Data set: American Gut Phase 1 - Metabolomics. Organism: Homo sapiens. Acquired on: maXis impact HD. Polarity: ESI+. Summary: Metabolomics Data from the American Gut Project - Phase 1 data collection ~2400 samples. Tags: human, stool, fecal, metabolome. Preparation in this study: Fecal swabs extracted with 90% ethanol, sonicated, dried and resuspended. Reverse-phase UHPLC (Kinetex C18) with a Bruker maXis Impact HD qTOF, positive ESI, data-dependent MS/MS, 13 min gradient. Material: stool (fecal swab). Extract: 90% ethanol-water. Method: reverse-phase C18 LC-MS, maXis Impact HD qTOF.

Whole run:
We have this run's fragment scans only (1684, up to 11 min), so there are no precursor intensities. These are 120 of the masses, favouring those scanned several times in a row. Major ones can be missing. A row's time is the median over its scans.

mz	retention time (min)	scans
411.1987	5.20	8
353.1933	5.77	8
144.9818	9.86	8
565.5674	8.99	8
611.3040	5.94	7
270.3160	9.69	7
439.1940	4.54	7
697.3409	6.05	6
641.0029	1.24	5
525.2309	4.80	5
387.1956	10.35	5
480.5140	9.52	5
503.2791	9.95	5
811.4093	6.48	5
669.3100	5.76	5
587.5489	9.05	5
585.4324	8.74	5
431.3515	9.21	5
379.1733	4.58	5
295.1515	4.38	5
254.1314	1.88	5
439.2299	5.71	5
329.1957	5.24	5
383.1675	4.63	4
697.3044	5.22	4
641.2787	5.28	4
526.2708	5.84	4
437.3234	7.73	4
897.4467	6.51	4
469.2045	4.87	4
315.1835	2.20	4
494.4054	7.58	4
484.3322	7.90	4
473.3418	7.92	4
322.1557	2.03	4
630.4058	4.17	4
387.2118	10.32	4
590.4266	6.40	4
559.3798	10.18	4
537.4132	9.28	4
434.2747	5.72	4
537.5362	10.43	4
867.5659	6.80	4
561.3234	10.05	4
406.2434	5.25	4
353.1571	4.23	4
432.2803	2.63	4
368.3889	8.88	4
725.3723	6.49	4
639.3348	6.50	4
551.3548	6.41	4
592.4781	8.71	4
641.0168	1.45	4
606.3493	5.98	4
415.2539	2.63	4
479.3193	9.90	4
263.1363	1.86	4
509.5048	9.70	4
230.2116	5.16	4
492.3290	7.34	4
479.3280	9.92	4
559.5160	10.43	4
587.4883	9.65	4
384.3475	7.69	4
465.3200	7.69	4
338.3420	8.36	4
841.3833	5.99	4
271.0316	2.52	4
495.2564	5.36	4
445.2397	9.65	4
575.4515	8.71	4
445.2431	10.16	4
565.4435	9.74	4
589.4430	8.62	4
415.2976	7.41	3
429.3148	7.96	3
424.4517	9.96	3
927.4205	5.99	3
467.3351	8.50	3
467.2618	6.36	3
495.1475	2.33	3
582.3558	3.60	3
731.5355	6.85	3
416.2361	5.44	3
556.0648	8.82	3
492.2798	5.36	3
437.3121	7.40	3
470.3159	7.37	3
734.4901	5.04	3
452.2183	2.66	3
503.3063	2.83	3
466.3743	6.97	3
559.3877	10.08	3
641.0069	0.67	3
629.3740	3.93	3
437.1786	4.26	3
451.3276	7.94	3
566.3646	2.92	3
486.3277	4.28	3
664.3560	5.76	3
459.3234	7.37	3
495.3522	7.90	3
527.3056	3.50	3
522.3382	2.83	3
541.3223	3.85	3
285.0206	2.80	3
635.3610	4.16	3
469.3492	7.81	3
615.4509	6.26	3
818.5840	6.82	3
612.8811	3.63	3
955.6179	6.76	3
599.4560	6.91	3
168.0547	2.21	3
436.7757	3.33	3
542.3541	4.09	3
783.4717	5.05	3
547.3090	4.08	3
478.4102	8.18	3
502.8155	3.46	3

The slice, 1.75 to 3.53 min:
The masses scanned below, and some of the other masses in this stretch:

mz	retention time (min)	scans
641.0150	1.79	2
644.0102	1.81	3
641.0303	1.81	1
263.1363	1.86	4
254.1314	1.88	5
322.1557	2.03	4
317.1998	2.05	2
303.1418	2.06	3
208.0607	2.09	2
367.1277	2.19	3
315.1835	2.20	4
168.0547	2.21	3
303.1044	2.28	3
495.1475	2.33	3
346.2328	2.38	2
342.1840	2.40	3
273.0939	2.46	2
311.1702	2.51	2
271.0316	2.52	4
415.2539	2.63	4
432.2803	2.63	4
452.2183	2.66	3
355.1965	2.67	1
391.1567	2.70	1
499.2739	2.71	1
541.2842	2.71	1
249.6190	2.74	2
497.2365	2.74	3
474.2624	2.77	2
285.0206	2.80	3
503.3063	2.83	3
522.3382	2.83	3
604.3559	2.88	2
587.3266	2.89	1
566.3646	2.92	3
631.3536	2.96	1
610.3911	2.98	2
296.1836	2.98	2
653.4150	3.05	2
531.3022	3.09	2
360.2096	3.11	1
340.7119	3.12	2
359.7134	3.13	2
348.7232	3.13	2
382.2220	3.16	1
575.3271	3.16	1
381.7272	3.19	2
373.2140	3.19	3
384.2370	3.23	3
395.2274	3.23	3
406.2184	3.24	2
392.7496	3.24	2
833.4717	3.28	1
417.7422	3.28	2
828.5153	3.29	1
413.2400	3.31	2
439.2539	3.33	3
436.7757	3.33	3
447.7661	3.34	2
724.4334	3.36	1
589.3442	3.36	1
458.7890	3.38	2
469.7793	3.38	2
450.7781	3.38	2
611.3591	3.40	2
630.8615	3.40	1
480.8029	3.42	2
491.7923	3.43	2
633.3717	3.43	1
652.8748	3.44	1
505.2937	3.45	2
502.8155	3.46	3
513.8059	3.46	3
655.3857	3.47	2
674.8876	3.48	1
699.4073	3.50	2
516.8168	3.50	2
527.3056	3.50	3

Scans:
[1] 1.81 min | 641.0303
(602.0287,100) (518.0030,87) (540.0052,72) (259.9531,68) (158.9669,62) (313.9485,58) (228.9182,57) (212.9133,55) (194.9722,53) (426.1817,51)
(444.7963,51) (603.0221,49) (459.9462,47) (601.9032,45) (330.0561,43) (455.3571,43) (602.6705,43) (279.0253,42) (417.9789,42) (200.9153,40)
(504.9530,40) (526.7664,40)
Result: Reads as inorganic or metal-containing ion. Estimated probability 0.65.

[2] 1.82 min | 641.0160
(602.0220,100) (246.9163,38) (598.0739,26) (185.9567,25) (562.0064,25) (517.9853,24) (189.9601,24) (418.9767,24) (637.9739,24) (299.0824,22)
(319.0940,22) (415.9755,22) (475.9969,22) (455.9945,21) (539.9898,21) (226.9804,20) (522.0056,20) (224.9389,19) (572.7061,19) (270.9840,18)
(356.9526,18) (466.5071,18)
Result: Reads as inorganic or metal-containing ion. Estimated probability 0.65.

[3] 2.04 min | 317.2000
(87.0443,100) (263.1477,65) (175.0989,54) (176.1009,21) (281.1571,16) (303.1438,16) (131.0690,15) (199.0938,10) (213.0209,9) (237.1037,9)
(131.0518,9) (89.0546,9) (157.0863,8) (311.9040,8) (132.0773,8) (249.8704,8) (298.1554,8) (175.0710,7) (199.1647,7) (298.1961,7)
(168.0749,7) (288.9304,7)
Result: By mass alone: 87.0443 C4H7O2+. Formula: undetermined. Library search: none.

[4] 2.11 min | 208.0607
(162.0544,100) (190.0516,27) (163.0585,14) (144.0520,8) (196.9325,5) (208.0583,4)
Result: C10H10NO4+; most likely C10H9NO4 as [M+H]+. No structure assigned. A better scan would help confirm this. Estimated probability 0.92.
Peak assignments: 208.0583: precursor; 162.0544: C9H8NO2+ loss of CH2O2

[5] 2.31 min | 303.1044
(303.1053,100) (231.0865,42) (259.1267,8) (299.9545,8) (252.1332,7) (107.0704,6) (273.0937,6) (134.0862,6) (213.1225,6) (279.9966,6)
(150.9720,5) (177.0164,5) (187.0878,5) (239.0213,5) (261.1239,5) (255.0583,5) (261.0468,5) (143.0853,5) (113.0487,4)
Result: Precursor loses CH2O to 273.0937. By mass alone: 143.0853 C11H11+, 107.0704 C4H11O3+. Formula: undetermined. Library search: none.

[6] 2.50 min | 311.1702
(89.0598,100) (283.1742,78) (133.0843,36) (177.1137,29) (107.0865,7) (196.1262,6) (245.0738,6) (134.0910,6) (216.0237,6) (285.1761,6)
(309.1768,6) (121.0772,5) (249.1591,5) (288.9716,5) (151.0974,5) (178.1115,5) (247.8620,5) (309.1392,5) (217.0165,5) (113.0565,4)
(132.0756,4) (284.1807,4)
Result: Tentatively COC(=O)COCCOCCOCCOCCOCCO (C13H26O8, [M+H]+). A better scan would help confirm this. Estimated probability 0.54.
Peak assignments: 283.1742: C12H27O7+ loss of CO; 89.0598: C4H9O2+
Chance of each structure for C13H26O8 [M+H]+: COC(=O)COCCOCCOCCOCCOCCO, p=0.54; something else, p=0.46

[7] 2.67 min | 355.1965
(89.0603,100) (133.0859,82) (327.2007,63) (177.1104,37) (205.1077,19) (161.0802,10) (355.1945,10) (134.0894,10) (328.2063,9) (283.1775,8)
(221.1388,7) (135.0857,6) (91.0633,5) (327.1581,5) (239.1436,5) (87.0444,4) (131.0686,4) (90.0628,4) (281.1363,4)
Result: C15H31O9+; most likely C15H30O9 as [M+H]+. No structure assigned. Estimated probability 0.79.
Peak assignments: 355.1945: precursor; 327.2007: C14H31O8+ loss of CO; 221.1388: C10H21O5+; 205.1077: C9H17O5+; 161.0802: C7H13O4+; 89.0603: C4H9O2+; 87.0444: C4H7O2+
Chance of each structure for C15H30O9 [M+H]+: O=COCCOCCOCCOCCOCCOCCOCCO (in silico), p=0.19; something else, p=0.81

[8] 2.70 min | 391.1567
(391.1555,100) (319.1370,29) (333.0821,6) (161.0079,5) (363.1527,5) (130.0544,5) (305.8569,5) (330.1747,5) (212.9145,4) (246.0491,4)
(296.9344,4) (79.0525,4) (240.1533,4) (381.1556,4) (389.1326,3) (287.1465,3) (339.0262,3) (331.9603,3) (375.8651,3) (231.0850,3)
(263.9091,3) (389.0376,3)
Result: Ion formula probably C22H20FN4O2+. A better scan would help confirm this.

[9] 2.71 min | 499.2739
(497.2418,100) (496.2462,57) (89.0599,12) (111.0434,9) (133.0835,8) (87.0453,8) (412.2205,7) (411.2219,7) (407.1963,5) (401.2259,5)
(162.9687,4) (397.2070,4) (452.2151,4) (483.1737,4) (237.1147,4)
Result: Ion formula probably C22H43O12+. A better scan would help confirm this. Much of the strong signal is not assigned to this ion.

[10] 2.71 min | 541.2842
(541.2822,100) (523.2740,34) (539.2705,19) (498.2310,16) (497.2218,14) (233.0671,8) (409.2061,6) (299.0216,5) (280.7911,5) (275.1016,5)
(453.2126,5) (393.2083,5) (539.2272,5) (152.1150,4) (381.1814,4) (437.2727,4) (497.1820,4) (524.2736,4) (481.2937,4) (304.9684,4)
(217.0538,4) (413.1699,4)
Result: Precursor loses H2O to 523.2740. Candidate ion formulas, none certain: C29H41N4O4S+, score 0.12. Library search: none.

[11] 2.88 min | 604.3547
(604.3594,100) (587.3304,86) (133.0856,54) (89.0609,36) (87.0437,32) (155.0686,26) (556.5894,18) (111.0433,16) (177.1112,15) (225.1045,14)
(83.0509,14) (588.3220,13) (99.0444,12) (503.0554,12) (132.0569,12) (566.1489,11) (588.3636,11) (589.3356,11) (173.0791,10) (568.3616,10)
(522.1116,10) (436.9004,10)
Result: By mass alone: 99.0444 C5H7O2+, 87.0437 C4H7O2+. Formula: undetermined. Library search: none.

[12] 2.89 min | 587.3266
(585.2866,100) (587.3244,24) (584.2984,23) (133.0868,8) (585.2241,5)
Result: Ion formula probably C26H51O14+. A better scan would help confirm this. Much of the strong signal is not assigned to this ion.

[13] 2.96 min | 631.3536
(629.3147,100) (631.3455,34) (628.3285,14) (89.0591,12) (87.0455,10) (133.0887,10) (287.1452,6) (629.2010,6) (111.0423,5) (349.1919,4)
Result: Ion formula probably C28H55O15+. A better scan would help confirm this.

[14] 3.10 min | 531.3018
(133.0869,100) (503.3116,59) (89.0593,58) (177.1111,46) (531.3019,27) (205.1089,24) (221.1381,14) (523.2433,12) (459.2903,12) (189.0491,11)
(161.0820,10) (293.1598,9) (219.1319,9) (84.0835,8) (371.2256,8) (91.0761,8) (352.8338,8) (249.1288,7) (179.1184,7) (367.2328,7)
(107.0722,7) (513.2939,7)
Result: Ion formula probably C23H47O13+.

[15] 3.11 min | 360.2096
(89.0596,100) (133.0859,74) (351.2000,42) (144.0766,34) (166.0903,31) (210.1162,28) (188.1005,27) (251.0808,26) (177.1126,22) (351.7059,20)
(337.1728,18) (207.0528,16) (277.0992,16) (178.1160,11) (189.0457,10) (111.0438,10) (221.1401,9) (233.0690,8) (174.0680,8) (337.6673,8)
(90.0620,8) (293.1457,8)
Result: By mass alone: 89.0596 C4H9O2+. Often a marker: 89.0596 (polyethylene glycol unit); isomers are possible. Formula: undetermined. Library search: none.

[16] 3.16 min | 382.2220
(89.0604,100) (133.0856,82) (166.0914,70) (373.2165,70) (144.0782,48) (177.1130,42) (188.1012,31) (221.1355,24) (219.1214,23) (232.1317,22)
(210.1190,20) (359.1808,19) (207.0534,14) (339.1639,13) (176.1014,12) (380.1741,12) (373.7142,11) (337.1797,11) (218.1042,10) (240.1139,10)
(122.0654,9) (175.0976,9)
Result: Ion formula probably C20H32NO6+. A better scan would help confirm this.

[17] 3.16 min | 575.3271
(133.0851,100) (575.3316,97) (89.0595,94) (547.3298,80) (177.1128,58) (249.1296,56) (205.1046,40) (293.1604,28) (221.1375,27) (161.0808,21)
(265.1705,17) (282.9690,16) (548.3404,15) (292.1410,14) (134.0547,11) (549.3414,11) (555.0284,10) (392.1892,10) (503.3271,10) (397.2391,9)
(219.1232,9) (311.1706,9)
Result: Precursor loses CO to 547.3298. By mass alone: 89.0595 C4H9O2+. Often a marker: 89.0595 (polyethylene glycol unit); isomers are possible. Formula: undetermined. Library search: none.

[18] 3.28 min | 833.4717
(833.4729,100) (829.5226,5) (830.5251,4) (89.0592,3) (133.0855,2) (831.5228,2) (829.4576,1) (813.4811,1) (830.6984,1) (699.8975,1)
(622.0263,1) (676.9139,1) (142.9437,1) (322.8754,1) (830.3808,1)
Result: Ion formula probably C36H74NaO19+. This ion alone may not settle the call.

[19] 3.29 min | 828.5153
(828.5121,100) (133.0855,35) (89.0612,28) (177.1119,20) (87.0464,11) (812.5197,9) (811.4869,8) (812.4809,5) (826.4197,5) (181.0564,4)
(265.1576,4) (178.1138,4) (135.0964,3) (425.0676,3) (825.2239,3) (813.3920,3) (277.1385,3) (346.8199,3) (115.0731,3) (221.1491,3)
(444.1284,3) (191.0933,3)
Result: Likely OCCOCCOCCOCCOCCOCCOCCOCCOCCOCCOCCOCCOCCOCCOCCOCCOCCOCCO (C36H74O19, [M+NH4]+). Estimated probability 0.71. Likely class: Organooxygen compounds.
Peak assignments: 828.5121: precursor; 812.4809: C35H74NO19+ loss of CH4; 811.4869: C36H75O19+ loss of NH3; 265.1576: C19H21O+
Chance of each structure for C36H74O19 [M+NH4]+: OCCOCCOCCOCCOCCOCCOCCOCCOCCOCCOCCOCCOCCOCCOCCOCCOCCOCCO, p=0.71; something else, p=0.29

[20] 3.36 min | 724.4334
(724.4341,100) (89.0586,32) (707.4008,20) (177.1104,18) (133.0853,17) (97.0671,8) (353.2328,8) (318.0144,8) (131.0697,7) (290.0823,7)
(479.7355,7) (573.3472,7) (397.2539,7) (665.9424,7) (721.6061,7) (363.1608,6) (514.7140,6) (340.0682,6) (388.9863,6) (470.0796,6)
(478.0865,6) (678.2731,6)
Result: Ion formula probably C31H66NO17+. A better scan would help confirm this.

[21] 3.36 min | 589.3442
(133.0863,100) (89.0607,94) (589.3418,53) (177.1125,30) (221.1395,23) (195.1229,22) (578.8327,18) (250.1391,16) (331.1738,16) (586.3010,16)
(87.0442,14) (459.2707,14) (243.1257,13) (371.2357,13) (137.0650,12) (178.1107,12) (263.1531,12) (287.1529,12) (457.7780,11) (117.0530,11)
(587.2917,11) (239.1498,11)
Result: Ion formula probably C26H53O14+. A better scan would help confirm this.

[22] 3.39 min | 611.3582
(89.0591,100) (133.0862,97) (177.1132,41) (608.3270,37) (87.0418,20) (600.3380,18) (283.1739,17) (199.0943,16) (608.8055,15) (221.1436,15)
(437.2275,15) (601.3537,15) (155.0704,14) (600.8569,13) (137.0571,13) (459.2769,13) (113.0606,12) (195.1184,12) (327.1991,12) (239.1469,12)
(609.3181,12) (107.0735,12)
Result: By mass alone: 155.0704 C8H11O3+, 89.0591 C4H9O2+. Often a marker: 89.0591 (polyethylene glycol unit); isomers are possible. Formula: undetermined. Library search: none.

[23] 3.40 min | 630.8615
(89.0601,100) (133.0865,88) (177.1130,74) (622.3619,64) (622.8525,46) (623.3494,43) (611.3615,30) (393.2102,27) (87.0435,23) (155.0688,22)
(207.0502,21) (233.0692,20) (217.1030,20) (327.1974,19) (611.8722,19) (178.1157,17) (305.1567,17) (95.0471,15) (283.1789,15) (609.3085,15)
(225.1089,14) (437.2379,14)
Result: By mass alone: 89.0601 C4H9O2+, 87.0435 C4H7O2+. Often a marker: 89.0601 (polyethylene glycol unit); isomers are possible. Formula: undetermined. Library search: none.

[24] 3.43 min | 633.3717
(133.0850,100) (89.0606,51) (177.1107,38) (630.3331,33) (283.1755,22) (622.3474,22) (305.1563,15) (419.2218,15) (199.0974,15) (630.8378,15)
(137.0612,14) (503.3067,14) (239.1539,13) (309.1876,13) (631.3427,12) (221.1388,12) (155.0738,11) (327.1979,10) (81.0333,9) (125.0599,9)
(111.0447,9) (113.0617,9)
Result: Ion formula probably C28H57O15+. A better scan would help confirm this.

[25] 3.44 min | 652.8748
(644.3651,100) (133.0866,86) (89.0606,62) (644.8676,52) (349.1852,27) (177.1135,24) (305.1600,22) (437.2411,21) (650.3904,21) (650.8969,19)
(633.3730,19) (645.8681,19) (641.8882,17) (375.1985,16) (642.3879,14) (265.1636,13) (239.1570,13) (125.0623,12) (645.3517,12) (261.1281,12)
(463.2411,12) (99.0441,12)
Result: By mass alone: 99.0441 C5H7O2+. Formula: undetermined. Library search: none.

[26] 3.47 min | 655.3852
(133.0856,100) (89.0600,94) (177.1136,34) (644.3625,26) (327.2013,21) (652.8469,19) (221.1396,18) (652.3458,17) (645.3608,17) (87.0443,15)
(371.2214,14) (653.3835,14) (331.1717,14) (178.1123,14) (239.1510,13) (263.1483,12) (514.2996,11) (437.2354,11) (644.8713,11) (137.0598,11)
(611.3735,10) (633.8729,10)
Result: By mass alone: 89.0600 C4H9O2+, 87.0443 C4H7O2+. Often a marker: 89.0600 (polyethylene glycol unit); isomers are possible. Formula: undetermined. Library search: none.

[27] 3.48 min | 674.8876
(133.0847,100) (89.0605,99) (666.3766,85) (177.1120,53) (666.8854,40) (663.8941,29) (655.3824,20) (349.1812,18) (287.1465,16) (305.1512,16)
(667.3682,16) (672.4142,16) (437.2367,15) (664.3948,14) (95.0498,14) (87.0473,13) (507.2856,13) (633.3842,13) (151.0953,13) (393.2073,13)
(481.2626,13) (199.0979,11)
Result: By mass alone: 95.0498 C6H7O+, 89.0605 C4H9O2+. Often a marker: 89.0605 (polyethylene glycol unit); isomers are possible. Formula: undetermined. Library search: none.

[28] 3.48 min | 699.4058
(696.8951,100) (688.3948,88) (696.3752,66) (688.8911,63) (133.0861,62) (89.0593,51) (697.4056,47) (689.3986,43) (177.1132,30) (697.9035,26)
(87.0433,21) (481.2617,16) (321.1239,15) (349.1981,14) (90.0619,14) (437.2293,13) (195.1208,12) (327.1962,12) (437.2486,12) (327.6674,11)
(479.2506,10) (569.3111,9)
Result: By mass alone: 89.0593 C4H9O2+, 87.0433 C4H7O2+. Often a marker: 89.0593 (polyethylene glycol unit); isomers are possible. Formula: undetermined. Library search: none.

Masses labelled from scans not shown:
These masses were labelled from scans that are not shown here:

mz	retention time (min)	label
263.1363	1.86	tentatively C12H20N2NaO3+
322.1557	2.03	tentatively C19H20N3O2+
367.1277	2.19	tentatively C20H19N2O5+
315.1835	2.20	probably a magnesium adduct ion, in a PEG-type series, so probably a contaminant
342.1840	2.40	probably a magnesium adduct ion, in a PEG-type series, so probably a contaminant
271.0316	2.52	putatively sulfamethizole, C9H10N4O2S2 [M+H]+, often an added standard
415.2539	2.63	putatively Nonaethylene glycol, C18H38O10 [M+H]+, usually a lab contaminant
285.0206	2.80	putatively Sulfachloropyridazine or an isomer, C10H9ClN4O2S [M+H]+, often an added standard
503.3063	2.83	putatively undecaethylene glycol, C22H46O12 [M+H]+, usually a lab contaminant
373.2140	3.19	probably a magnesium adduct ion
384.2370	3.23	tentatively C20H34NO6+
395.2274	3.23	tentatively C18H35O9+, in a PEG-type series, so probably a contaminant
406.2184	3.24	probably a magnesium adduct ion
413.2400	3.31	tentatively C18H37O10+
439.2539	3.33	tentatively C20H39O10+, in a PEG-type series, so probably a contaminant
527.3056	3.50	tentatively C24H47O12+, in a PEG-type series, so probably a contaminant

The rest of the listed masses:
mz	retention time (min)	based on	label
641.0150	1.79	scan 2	probably an inorganic or metal-containing ion
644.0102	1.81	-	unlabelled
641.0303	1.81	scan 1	probably an inorganic or metal-containing ion
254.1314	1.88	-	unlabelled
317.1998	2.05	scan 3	unlabelled
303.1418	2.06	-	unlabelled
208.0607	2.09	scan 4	probably C10H9NO4 [M+H]+
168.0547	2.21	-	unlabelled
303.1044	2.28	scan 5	unlabelled
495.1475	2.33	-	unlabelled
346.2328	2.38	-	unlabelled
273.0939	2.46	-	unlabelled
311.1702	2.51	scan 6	tentatively COC(=O)COCCOCCOCCOCCOCCO, C13H26O8 [M+H]+, usually a lab contaminant
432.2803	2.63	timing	probably [M+NH4]+ of the molecule that gives 415.2539 (putatively Nonaethylene glycol), usually a lab contaminant
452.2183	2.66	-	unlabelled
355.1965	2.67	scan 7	probably C15H30O9 [M+H]+
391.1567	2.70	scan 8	tentatively C22H20FN4O2+
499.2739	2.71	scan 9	tentatively C22H43O12+ (the spectrum may be mixed)
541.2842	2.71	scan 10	unlabelled
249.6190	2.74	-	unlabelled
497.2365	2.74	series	probably a PEG-type polymer or detergent, in a series with steps of C2H4O
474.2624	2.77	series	probably a PEG-type polymer or detergent, in a series with steps of C2H4O
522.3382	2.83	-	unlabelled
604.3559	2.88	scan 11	unlabelled
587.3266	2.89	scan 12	tentatively C26H51O14+ (the spectrum may be mixed)
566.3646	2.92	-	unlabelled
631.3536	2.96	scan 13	tentatively C28H55O15+
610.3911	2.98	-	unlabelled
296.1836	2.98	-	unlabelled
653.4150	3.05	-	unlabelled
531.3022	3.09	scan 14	tentatively C23H47O13+
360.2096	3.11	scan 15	unlabelled
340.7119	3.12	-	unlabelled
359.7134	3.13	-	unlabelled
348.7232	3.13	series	probably a PEG-type polymer or detergent, in a series with steps of C2H4O
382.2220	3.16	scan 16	tentatively C20H32NO6+
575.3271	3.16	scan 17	unlabelled
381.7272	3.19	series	probably a PEG-type polymer or detergent, in a series with steps of C2H4O
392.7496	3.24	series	probably a PEG-type polymer or detergent, in a series with steps of C2H4O
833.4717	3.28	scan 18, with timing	probably [M+Na]+ of the molecule that gives 828.5153 (C36H74O19), usually a lab contaminant
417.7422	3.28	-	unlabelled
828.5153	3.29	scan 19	likely OCCOCCOCCOCCOCCOCCOCCOCCOCCOCCOCCOCCOCCOCCOCCOCCOCCOCCO, C36H74O19 [M+NH4]+, usually a lab contaminant
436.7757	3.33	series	probably a PEG-type polymer or detergent, in a series with steps of C2H4O
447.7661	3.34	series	probably a PEG-type polymer or detergent, in a series with steps of C2H4O
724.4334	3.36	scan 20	tentatively C31H66NO17+
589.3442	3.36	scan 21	tentatively C26H53O14+, in a PEG-type series, so probably a contaminant
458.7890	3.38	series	probably a PEG-type polymer or detergent, in a series with steps of C2H4O
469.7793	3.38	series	probably a PEG-type polymer or detergent, in a series with steps of C2H4O
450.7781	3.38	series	probably a PEG-type polymer or detergent, in a series with steps of C2H4O
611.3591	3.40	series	probably a PEG-type polymer or detergent, in a series with steps of C2H4O
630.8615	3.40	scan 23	unlabelled
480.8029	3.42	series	probably a PEG-type polymer or detergent, in a series with steps of C2H4O
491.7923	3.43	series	probably a PEG-type polymer or detergent, in a series with steps of C2H4O
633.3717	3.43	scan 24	tentatively C28H57O15+, in a PEG-type series, so probably a contaminant
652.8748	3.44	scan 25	unlabelled
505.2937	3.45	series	probably a PEG-type polymer or detergent, in a series with steps of C2H4O
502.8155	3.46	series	probably a PEG-type polymer or detergent, in a series with steps of C2H4O
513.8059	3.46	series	probably a PEG-type polymer or detergent, in a series with steps of C2H4O
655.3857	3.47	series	probably a PEG-type polymer or detergent, in a series with steps of C2H4O
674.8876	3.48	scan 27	unlabelled
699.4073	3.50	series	probably a PEG-type polymer or detergent, in a series with steps of C2H4O
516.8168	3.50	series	probably a PEG-type polymer or detergent, in a series with steps of C2H4O

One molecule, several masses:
- At 2.63 min, 2 masses probably come from one molecule, putatively Nonaethylene glycol (C18H38O10), usually a lab contaminant: 415.2539 [M+H]+ and 432.2803 [M+NH4]+.
- At 3.29 min, 2 masses probably come from one molecule, likely OCCOCCOCCOCCOCCOCCOCCOCCOCCOCCOCCOCCOCCOCCOCCOCCOCCOCCO (C36H74O19), usually a lab contaminant: 828.5153 [M+NH4]+ and 833.4717 [M+Na]+.